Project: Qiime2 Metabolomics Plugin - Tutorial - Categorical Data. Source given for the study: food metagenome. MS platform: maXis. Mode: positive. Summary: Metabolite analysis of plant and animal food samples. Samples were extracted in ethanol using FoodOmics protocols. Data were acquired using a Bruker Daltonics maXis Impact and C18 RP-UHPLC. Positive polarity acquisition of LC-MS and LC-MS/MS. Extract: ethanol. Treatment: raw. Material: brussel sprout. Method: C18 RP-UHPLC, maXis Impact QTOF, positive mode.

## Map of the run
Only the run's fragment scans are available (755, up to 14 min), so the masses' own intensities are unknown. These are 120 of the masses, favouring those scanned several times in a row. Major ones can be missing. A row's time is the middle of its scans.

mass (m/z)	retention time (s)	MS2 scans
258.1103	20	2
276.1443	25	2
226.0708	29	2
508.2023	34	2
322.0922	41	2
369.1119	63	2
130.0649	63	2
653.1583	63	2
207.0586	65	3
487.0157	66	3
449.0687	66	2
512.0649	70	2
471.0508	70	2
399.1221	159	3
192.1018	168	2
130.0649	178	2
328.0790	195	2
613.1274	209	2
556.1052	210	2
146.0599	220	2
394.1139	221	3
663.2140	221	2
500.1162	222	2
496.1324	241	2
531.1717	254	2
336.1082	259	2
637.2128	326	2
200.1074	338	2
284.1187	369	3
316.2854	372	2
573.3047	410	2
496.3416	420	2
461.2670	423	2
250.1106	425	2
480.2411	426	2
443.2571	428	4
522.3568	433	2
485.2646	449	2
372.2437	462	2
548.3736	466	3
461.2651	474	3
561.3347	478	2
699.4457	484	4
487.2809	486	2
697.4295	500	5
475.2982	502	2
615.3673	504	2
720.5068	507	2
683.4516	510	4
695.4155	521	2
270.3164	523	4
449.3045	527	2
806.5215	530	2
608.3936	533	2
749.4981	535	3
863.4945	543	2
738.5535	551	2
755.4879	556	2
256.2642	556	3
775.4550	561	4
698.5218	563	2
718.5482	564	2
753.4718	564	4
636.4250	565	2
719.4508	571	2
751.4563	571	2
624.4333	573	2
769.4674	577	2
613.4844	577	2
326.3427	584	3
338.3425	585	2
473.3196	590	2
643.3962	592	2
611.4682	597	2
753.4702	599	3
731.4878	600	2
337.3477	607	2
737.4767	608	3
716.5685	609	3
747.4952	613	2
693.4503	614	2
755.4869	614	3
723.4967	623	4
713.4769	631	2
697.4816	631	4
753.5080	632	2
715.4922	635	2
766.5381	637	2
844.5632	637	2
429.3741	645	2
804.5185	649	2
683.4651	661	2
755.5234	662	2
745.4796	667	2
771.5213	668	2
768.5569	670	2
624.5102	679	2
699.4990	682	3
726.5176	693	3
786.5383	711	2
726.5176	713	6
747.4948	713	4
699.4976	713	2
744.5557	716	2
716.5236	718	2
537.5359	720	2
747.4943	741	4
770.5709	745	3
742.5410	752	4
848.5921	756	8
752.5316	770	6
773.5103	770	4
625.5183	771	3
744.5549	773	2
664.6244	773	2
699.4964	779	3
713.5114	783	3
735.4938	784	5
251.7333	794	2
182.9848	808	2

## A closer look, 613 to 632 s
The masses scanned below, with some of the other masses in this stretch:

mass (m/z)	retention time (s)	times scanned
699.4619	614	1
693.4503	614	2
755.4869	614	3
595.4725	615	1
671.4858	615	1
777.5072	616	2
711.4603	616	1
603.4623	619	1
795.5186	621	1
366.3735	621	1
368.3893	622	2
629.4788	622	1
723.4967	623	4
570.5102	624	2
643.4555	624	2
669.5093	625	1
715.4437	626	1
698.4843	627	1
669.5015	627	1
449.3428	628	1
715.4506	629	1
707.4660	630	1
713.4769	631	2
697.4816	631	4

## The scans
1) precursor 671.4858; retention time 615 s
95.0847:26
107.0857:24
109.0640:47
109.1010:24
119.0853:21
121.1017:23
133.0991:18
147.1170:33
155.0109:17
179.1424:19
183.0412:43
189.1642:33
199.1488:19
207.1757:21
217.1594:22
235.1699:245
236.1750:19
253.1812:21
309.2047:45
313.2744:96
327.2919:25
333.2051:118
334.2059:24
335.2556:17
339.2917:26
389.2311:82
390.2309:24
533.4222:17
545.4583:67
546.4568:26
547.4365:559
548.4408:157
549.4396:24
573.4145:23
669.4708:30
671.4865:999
Tentative composition C39H68NaO7+. The call may need more than this one scan. (p = 0.57).
Peak formulas, by exact mass:
  95.0847 C7H11+
  107.0857 C8H11+
  109.0640 C7H9O+
  109.1010 C8H13+
  121.1017 C9H13+
  147.1170 C11H15+
  183.0412 C10H8NaO2+
  189.1642 C14H21+
  235.1699 C15H23O2+
  313.2744 C19H37O3+
  339.2917 C21H39O3+
  545.4583 C35H61O4+
  671.4865 C39H68NaO7+ precursor
Possible structures for C39H68O7 [M+Na]+ (probability):
  Uvaricin, CCCCCCCCCCC(OC(C)=O)C1CCC(C2CCC(C(O)CCCCCCCCCCCCC3=CC(C)OC3=O)O2)O1: 0.28
  CCCCCCCCCCC(O)C1CCC(C2CCC(C(CCCCCCCCCCCCC3=CC(C)OC3=O)OC(C)=O)O2)O1: 0.07
  something else: 0.65

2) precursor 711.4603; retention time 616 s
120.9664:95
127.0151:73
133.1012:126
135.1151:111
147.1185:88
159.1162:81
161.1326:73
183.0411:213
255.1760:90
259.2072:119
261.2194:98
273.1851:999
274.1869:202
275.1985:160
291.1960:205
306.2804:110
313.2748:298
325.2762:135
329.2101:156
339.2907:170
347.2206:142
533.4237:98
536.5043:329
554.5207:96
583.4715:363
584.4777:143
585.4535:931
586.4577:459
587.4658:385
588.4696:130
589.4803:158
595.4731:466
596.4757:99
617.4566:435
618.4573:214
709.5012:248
Tentative composition C39H68O9P+. This ion alone may not settle the call. (p = 0.81).
Peak formulas, by exact mass:
  127.0151 C2H8O4P+
  133.1012 C10H13+
  159.1162 C12H15+
  161.1326 C12H17+
  183.0411 C5H12O5P+
  255.1760 C18H23O+
  259.2072 C18H27O+
  261.2194 C18H29O+
  273.1851 C18H25O2+
  275.1985 C18H27O2+
  291.1960 C18H27O3+
  313.2748 C19H37O3+
  339.2907 C21H39O3+
  347.2206 C21H31O4+
  583.4715 C38H63O4+
  585.4535 C37H61O5+
  587.4658 C37H63O5+
  589.4803 C37H65O5+

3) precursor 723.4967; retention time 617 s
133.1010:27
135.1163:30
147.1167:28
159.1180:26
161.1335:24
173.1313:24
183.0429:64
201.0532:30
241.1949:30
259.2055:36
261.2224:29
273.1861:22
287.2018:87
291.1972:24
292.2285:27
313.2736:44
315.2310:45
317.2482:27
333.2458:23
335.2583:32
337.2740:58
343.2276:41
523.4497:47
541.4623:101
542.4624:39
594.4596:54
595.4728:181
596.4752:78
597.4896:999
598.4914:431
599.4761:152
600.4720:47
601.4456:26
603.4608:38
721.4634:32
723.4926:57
Ion C41H72O8P+, likely [M+H]+ of C41H71O8P; structure open. (p = 0.94).
Peak formulas, by exact mass:
  287.2018 C19H27O2+
  313.2736 C19H37O3+
  315.2310 C21H31O2+
  337.2740 C21H37O3+
  343.2276 C22H31O3+
  541.4623 C36H61O3+
  599.4761 C35H68O5P+
  723.4926 C41H72O8P+ precursor
Possible structures for C41H71O8P [M+H]+ (probability):
  CCC=CCC=CCC=CCCCCCCCC(=O)OC(COC(=O)CCCCCCCC=CCC=CCCCCC)COP(=O)(O)OCC: 0.49
  CCC=CCC=CCC=CCCCCCCCCCC(=O)OC(COC(=O)CCCCCCCC=CCC=CCCC)COP(=O)(O)OCC: 0.07
  something else: 0.44

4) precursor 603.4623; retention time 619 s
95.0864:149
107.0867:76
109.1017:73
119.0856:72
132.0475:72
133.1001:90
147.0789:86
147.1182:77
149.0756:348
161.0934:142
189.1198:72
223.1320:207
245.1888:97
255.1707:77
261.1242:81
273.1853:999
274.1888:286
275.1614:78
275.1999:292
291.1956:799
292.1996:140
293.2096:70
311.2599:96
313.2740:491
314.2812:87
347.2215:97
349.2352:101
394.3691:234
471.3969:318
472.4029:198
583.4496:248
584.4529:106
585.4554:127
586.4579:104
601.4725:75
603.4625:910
Tentative composition C37H63O6+. (p = 0.53).
Peak formulas, by exact mass:
  95.0864 C7H11+
  109.1017 C8H13+
  119.0856 C9H11+
  133.1001 C10H13+
  223.1320 C13H19O3+
  245.1888 C17H25O+
  273.1853 C18H25O2+
  275.1999 C18H27O2+
  291.1956 C18H27O3+
  293.2096 C18H29O3+
  311.2599 C19H35O3+
  313.2740 C19H37O3+
  347.2215 C21H31O4+
  349.2352 C21H33O4+
  471.3969 C35H51+
  472.4029 C35H52+•
  585.4554 C37H61O5+
  586.4579 C37H62O5+•
  603.4625 C37H63O6+ precursor

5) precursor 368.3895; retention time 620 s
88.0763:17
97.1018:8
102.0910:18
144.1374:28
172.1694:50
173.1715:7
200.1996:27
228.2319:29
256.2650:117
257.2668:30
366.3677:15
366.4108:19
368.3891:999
Tentatively N-octylhexadecanamide, CCCCCCCCCCCCCCCC(=O)NCCCCCCCC or a related isomer (C24H49NO, [M+H]+). (p = 0.53).
Peak formulas, by exact mass:
  88.0763 C4H10NO+
  97.1018 C7H13+
  102.0910 C5H12NO+
  144.1374 C8H18NO+
  172.1694 C10H22NO+
  200.1996 C12H26NO+
  228.2319 C14H30NO+
  256.2650 C16H34NO+
  368.3891 C24H50NO+ precursor

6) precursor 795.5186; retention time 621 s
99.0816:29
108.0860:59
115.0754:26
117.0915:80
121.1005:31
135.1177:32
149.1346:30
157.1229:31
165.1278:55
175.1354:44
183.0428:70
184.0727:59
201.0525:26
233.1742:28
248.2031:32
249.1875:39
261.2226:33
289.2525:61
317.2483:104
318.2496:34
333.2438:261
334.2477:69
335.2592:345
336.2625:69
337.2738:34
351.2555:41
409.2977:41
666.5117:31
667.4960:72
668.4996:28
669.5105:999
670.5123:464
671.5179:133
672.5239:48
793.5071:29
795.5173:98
Tentative composition C44H76O10P+.
Peak formulas, by exact mass:
  117.0915 C6H13O2+
  165.1278 C11H17O+
  289.2525 C20H33O+
  317.2483 C21H33O2+
  333.2438 C21H33O3+
  335.2592 C21H35O3+
  351.2555 C21H35O4+
  409.2977 C24H41O5+
  667.4960 C42H67O6+
  795.5173 C44H76O10P+ precursor

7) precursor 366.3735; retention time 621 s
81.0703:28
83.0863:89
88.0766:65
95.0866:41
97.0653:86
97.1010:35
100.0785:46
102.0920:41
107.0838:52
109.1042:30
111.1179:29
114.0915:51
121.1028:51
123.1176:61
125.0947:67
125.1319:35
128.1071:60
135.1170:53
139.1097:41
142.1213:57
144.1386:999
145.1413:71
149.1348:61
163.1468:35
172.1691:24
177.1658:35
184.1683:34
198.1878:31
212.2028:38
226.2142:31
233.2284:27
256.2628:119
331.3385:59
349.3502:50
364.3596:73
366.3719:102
Ion formula C24H48NO+; adduct and structure open. (p = 0.95).
Peak formulas, by exact mass:
  83.0863 C6H11+
  88.0766 C4H10NO+
  95.0866 C7H11+
  97.0653 C6H9O+
  102.0920 C5H12NO+
  114.0915 C6H12NO+
  123.1176 C9H15+
  128.1071 C7H14NO+
  135.1170 C10H15+
  144.1386 C8H18NO+
  256.2628 C16H34NO+
  366.3719 C24H48NO+ precursor

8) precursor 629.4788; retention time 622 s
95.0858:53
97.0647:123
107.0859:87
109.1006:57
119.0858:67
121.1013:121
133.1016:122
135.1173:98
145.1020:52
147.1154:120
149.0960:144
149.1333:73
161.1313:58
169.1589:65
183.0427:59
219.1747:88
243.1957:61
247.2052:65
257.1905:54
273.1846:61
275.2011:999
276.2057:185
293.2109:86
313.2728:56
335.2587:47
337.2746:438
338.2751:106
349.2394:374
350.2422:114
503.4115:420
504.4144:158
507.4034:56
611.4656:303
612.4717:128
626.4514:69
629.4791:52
Tentative composition C39H65O6+. (p = 0.76).
Peak formulas, by exact mass:
  95.0858 C7H11+
  97.0647 C6H9O+
  107.0859 C8H11+
  109.1006 C8H13+
  119.0858 C9H11+
  121.1013 C9H13+
  133.1016 C10H13+
  135.1173 C10H15+
  145.1020 C11H13+
  149.0960 C10H13O+
  149.1333 C11H17+
  161.1313 C12H17+
  169.1589 C11H21O+
  183.0427 C12H7O2+
  219.1747 C15H23O+
  243.1957 C14H27O3+
  247.2052 C17H27O+
  257.1905 C18H25O+
  273.1846 C18H25O2+
  275.2011 C18H27O2+
  293.2109 C18H29O3+
  313.2728 C19H37O3+
  335.2587 C21H35O3+
  337.2746 C21H37O3+
  349.2394 C21H33O4+
  503.4115 C32H55O4+
  507.4034 C31H55O5+
  611.4656 C39H63O5+
  629.4791 C39H65O6+ precursor

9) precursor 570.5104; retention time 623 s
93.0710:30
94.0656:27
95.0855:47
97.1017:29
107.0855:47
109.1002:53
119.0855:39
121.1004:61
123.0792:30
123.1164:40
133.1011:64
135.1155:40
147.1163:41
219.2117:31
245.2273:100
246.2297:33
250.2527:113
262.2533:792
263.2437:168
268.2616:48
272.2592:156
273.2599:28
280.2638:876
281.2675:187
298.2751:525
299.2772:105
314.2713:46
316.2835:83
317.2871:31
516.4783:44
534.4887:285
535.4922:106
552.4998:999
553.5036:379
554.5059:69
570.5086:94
Ion C34H68NO5+, likely [M+H]+ of C34H67NO5; structure open. (p = 0.99).
Peak formulas, by exact mass:
  95.0855 C7H11+
  107.0855 C8H11+
  109.1002 C8H13+
  121.1004 C9H13+
  123.1164 C9H15+
  133.1011 C10H13+
  147.1163 C11H15+
  245.2273 C18H29+
  250.2527 C17H32N+
  262.2533 C18H32N+
  268.2616 C17H34NO+
  272.2592 C16H34NO2+
  280.2638 C18H34NO+
  298.2751 C18H36NO2+
  316.2835 C18H38NO3+
  516.4783 C34H62NO2+
  534.4887 C34H64NO3+
  552.4998 C34H66NO4+
  570.5086 C34H68NO5+ precursor

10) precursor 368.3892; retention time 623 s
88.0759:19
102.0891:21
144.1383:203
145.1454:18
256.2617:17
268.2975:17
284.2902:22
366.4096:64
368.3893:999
Ion C24H50NO+, likely [M+H]+ of C24H49NO; structure open. (p = 0.94).
Peak formulas, by exact mass:
  88.0759 C4H10NO+
  144.1383 C8H18NO+
  256.2617 C16H34NO+
  368.3893 C24H50NO+ precursor
Possible structures for C24H49NO [M+H]+ (probability):
  N-hexadecyloctanamide, CCCCCCCCCCCCCCCCNC(=O)CCCCCCC: 0.45
  something else: 0.55

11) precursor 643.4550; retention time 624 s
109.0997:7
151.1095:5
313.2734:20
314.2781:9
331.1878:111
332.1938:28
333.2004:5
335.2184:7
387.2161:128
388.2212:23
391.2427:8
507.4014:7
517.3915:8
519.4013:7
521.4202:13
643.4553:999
Tentative composition C37H64NaO7+. (p = 0.67).
Peak formulas, by exact mass:
  151.1095 C8H16NaO+
  313.2734 C19H37O3+
  335.2184 C18H32NaO4+
  387.2161 C21H32NaO5+
  391.2427 C21H36NaO5+
  517.3915 C32H53O5+
  643.4553 C37H64NaO7+ precursor

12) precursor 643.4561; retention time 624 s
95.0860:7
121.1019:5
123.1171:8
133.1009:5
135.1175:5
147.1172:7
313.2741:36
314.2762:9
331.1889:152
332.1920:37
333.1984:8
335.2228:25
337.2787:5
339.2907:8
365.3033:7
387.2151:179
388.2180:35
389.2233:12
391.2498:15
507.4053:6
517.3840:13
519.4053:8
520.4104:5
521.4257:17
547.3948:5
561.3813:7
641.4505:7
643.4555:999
Tentative composition C37H64NaO7+. (p = 0.67).
Peak formulas, by exact mass:
  95.0860 C7H11+
  123.1171 C9H15+
  313.2741 C19H37O3+
  335.2228 C20H31O4+
  339.2907 C21H39O3+
  387.2151 C21H32NaO5+
  391.2498 C23H35O5+
  517.3840 C30H54NaO5+

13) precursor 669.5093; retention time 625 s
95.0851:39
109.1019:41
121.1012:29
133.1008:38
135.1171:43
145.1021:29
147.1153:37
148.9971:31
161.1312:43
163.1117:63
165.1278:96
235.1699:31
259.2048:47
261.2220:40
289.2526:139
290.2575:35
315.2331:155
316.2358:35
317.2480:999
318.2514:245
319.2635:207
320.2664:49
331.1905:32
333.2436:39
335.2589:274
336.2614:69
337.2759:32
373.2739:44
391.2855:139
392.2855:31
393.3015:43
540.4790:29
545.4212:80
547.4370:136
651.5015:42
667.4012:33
Tentative composition C42H69O6+. (p = 0.59).
Peak formulas, by exact mass:
  109.1019 C8H13+
  135.1171 C10H15+
  161.1312 C12H17+
  163.1117 C11H15O+
  165.1278 C11H17O+
  259.2048 C18H27O+
  261.2220 C18H29O+
  289.2526 C20H33O+
  315.2331 C21H31O2+
  317.2480 C21H33O2+
  319.2635 C21H35O2+
  335.2589 C21H35O3+
  373.2739 C24H37O3+
  391.2855 C24H39O4+
  393.3015 C24H41O4+
  545.4212 C34H57O5+
  547.4370 C34H59O5+
  651.5015 C42H67O5+

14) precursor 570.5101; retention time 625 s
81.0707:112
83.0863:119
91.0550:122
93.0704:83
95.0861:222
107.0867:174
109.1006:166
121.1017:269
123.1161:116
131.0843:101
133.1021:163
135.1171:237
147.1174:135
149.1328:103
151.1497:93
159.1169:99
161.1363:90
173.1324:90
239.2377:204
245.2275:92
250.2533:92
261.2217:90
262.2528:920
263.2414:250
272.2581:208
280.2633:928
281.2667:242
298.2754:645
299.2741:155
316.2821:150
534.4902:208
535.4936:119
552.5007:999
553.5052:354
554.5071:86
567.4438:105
Ion C34H68NO5+, likely [M+H]+ of C34H67NO5; structure open. (p = 0.97).
Peak formulas, by exact mass:
  81.0707 C6H9+
  83.0863 C6H11+
  91.0550 C7H7+
  93.0704 C7H9+
  95.0861 C7H11+
  109.1006 C8H13+
  121.1017 C9H13+
  123.1161 C9H15+
  131.0843 C10H11+
  133.1021 C10H13+
  135.1171 C10H15+
  147.1174 C11H15+
  149.1328 C11H17+
  159.1169 C12H15+
  173.1324 C13H17+
  239.2377 C16H31O+
  245.2275 C18H29+
  250.2533 C17H32N+
  261.2217 C18H29O+
  262.2528 C18H32N+
  272.2581 C16H34NO2+
  280.2633 C18H34NO+
  298.2754 C18H36NO2+
  299.2741 C22H35+
  316.2821 C18H38NO3+
  534.4902 C34H64NO3+
  552.5007 C34H66NO4+

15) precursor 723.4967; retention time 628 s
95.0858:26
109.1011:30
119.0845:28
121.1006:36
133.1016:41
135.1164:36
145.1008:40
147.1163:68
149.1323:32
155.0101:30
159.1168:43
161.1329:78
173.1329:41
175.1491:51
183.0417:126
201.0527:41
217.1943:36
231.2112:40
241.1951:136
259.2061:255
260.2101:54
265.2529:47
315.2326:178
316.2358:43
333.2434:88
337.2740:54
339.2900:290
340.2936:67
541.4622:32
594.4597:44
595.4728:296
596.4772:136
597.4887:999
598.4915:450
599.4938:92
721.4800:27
Ion C41H72O8P+, likely [M+H]+ of C41H71O8P; structure open. (p = 0.92).
Peak formulas, by exact mass:
  133.1016 C10H13+
  145.1008 C11H13+
  147.1163 C11H15+
  159.1168 C12H15+
  161.1329 C12H17+
  173.1329 C13H17+
  175.1491 C13H19+
  183.0417 C5H12O5P+
  201.0527 C5H14O6P+
  231.2112 C17H27+
  241.1951 C18H25+
  259.2061 C18H27O+
  265.2529 C18H33O+
  315.2326 C21H31O2+
  333.2434 C21H33O3+
  337.2740 C21H37O3+
  339.2900 C21H39O3+
Possible structures for C41H71O8P [M+H]+ (probability):
  CCC=CCC=CCC=CCCCCCCCC(=O)OC(COC(=O)CCCCCCCC=CCC=CCCCCC)COP(=O)(O)OCC: 0.49
  CCC=CCC=CCC=CCCCCCCCCCC(=O)OC(COC(=O)CCCCCCCC=CCC=CCCC)COP(=O)(O)OCC: 0.07
  something else: 0.44

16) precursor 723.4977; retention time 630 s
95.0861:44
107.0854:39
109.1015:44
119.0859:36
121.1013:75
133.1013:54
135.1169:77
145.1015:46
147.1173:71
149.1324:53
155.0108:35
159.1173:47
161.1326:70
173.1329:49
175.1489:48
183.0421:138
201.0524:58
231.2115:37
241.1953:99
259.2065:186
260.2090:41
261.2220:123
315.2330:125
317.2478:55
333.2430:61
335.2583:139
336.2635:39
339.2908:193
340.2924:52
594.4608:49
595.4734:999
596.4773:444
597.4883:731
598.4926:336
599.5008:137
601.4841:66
Ion C41H72O8P+, likely [M+H]+ of C41H71O8P; structure open. (p = 0.91).
Peak formulas, by exact mass:
  95.0861 C7H11+
  109.1015 C8H13+
  121.1013 C9H13+
  133.1013 C10H13+
  135.1169 C10H15+
  145.1015 C11H13+
  147.1173 C11H15+
  149.1324 C11H17+
  159.1173 C12H15+
  161.1326 C12H17+
  173.1329 C13H17+
  175.1489 C13H19+
  183.0421 C5H12O5P+
  201.0524 C5H14O6P+
  241.1953 C18H25+
  259.2065 C18H27O+
  261.2220 C18H29O+
  315.2330 C21H31O2+
  317.2478 C21H33O2+
  333.2430 C21H33O3+
  335.2583 C21H35O3+
  339.2908 C21H39O3+
  599.5008 C39H67O4+
  601.4841 C38H65O5+
Possible structures for C41H71O8P [M+H]+ (probability):
  CCC=CCC=CCC=CCCCCCCCC(=O)OC(COC(=O)CCCCCCCC=CCC=CCCCCC)COP(=O)(O)OCC: 0.47
  something else: 0.53

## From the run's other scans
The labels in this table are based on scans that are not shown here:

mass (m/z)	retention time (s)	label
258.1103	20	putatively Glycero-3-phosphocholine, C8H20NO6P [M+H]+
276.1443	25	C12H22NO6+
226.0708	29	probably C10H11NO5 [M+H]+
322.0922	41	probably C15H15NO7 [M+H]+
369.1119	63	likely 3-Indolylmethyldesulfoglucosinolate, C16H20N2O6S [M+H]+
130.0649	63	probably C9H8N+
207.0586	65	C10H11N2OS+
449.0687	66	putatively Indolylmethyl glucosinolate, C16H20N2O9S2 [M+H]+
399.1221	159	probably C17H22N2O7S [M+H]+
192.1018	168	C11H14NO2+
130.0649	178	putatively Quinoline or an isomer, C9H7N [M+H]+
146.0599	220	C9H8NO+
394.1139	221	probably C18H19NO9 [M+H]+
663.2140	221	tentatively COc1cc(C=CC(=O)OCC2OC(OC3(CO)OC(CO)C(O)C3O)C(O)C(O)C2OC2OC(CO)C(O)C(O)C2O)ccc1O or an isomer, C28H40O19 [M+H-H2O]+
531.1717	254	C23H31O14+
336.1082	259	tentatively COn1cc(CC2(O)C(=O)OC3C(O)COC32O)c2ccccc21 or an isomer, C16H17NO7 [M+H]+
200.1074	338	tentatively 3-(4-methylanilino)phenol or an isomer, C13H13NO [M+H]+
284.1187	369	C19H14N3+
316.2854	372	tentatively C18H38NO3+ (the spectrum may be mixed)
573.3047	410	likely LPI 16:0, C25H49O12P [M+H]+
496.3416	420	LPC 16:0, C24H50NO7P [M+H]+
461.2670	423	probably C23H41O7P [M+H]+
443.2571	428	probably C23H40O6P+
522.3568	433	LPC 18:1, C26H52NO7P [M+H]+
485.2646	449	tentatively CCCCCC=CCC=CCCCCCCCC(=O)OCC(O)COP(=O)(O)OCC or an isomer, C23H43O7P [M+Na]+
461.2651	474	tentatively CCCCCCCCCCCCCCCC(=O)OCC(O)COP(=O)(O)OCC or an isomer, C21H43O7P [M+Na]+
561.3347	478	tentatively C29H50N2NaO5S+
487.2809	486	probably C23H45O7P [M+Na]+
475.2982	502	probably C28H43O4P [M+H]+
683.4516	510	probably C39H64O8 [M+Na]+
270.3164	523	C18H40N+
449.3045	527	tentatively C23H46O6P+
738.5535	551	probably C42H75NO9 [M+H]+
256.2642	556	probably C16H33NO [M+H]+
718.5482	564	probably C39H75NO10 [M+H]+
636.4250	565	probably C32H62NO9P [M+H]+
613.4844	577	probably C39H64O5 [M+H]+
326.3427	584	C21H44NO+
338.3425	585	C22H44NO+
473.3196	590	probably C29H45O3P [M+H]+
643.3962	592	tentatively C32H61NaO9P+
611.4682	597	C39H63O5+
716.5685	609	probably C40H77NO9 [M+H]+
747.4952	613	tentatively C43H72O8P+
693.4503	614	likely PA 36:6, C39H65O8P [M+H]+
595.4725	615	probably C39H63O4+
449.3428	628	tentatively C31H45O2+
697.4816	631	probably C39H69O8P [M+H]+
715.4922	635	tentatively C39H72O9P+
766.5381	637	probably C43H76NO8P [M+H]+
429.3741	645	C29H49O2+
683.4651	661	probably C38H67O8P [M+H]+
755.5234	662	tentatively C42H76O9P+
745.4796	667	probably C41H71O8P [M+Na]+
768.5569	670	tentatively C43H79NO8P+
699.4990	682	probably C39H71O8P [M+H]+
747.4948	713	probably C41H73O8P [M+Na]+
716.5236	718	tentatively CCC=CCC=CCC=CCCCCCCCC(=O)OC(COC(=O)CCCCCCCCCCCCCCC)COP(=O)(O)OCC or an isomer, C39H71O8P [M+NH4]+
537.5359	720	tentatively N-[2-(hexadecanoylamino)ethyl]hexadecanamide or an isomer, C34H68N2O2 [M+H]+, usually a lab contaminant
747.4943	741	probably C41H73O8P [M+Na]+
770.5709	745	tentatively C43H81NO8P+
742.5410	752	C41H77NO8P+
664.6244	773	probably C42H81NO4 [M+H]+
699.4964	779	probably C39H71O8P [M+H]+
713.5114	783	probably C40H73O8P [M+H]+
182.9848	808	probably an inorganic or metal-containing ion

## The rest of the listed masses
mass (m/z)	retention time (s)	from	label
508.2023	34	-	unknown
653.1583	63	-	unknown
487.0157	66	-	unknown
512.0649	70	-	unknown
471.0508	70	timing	probably [M+Na]+ of the molecule that gives 449.0687 (putatively Indolylmethyl glucosinolate)
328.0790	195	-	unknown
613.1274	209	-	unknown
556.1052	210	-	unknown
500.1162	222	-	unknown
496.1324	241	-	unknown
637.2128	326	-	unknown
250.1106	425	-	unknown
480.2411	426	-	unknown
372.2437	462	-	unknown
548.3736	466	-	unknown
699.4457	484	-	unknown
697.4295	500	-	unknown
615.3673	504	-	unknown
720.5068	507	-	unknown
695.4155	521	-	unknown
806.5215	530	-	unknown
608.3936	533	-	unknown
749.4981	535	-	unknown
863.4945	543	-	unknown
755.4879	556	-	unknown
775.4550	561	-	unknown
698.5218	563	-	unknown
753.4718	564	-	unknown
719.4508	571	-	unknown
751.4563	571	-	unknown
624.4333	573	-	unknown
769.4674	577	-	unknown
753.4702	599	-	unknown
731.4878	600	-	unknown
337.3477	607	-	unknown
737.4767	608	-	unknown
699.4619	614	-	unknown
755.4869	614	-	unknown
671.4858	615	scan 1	tentatively C39H68NaO7+
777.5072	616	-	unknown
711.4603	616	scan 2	tentatively C39H68O9P+
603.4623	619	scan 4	tentatively C37H63O6+
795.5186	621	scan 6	tentatively C44H76O10P+
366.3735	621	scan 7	C24H48NO+
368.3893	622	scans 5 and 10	tentatively N-octylhexadecanamide or an isomer, C24H49NO [M+H]+, usually a lab contaminant
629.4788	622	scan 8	tentatively C39H65O6+
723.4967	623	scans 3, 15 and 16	probably C41H71O8P [M+H]+
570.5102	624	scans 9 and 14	probably C34H67NO5 [M+H]+
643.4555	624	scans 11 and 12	tentatively C37H64NaO7+
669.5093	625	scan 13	tentatively C42H69O6+
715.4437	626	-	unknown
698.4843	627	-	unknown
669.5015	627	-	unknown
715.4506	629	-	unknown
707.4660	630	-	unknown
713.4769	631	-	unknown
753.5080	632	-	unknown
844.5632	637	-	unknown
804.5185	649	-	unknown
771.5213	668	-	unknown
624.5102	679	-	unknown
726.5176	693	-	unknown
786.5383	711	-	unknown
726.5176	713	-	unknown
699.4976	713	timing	probably [M+H]+ of the molecule that gives 716.5236 (C39H71O8P)
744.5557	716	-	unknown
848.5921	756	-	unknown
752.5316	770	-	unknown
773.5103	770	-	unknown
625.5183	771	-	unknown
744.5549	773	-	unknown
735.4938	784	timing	probably [M+Na]+ of the molecule that gives 713.5114 (C40H73O8P)
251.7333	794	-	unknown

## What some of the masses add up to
- At 66 s, 2 masses probably come from one molecule, putatively Indolylmethyl glucosinolate (C16H20N2O9S2): 449.0687 [M+H]+ and 471.0508 [M+Na]+.
- At 718 s, 2 masses probably come from one molecule, tentatively CCC=CCC=CCC=CCCCCCCCC(=O)OC(COC(=O)CCCCCCCCCCCCCCC)COP(=O)(O)OCC or an isomer (C39H71O8P): 716.5236 [M+NH4]+ and 699.4976 [M+H]+.
- At 783 s, 2 masses probably come from one molecule, C40H73O8P: 713.5114 [M+H]+ and 735.4938 [M+Na]+.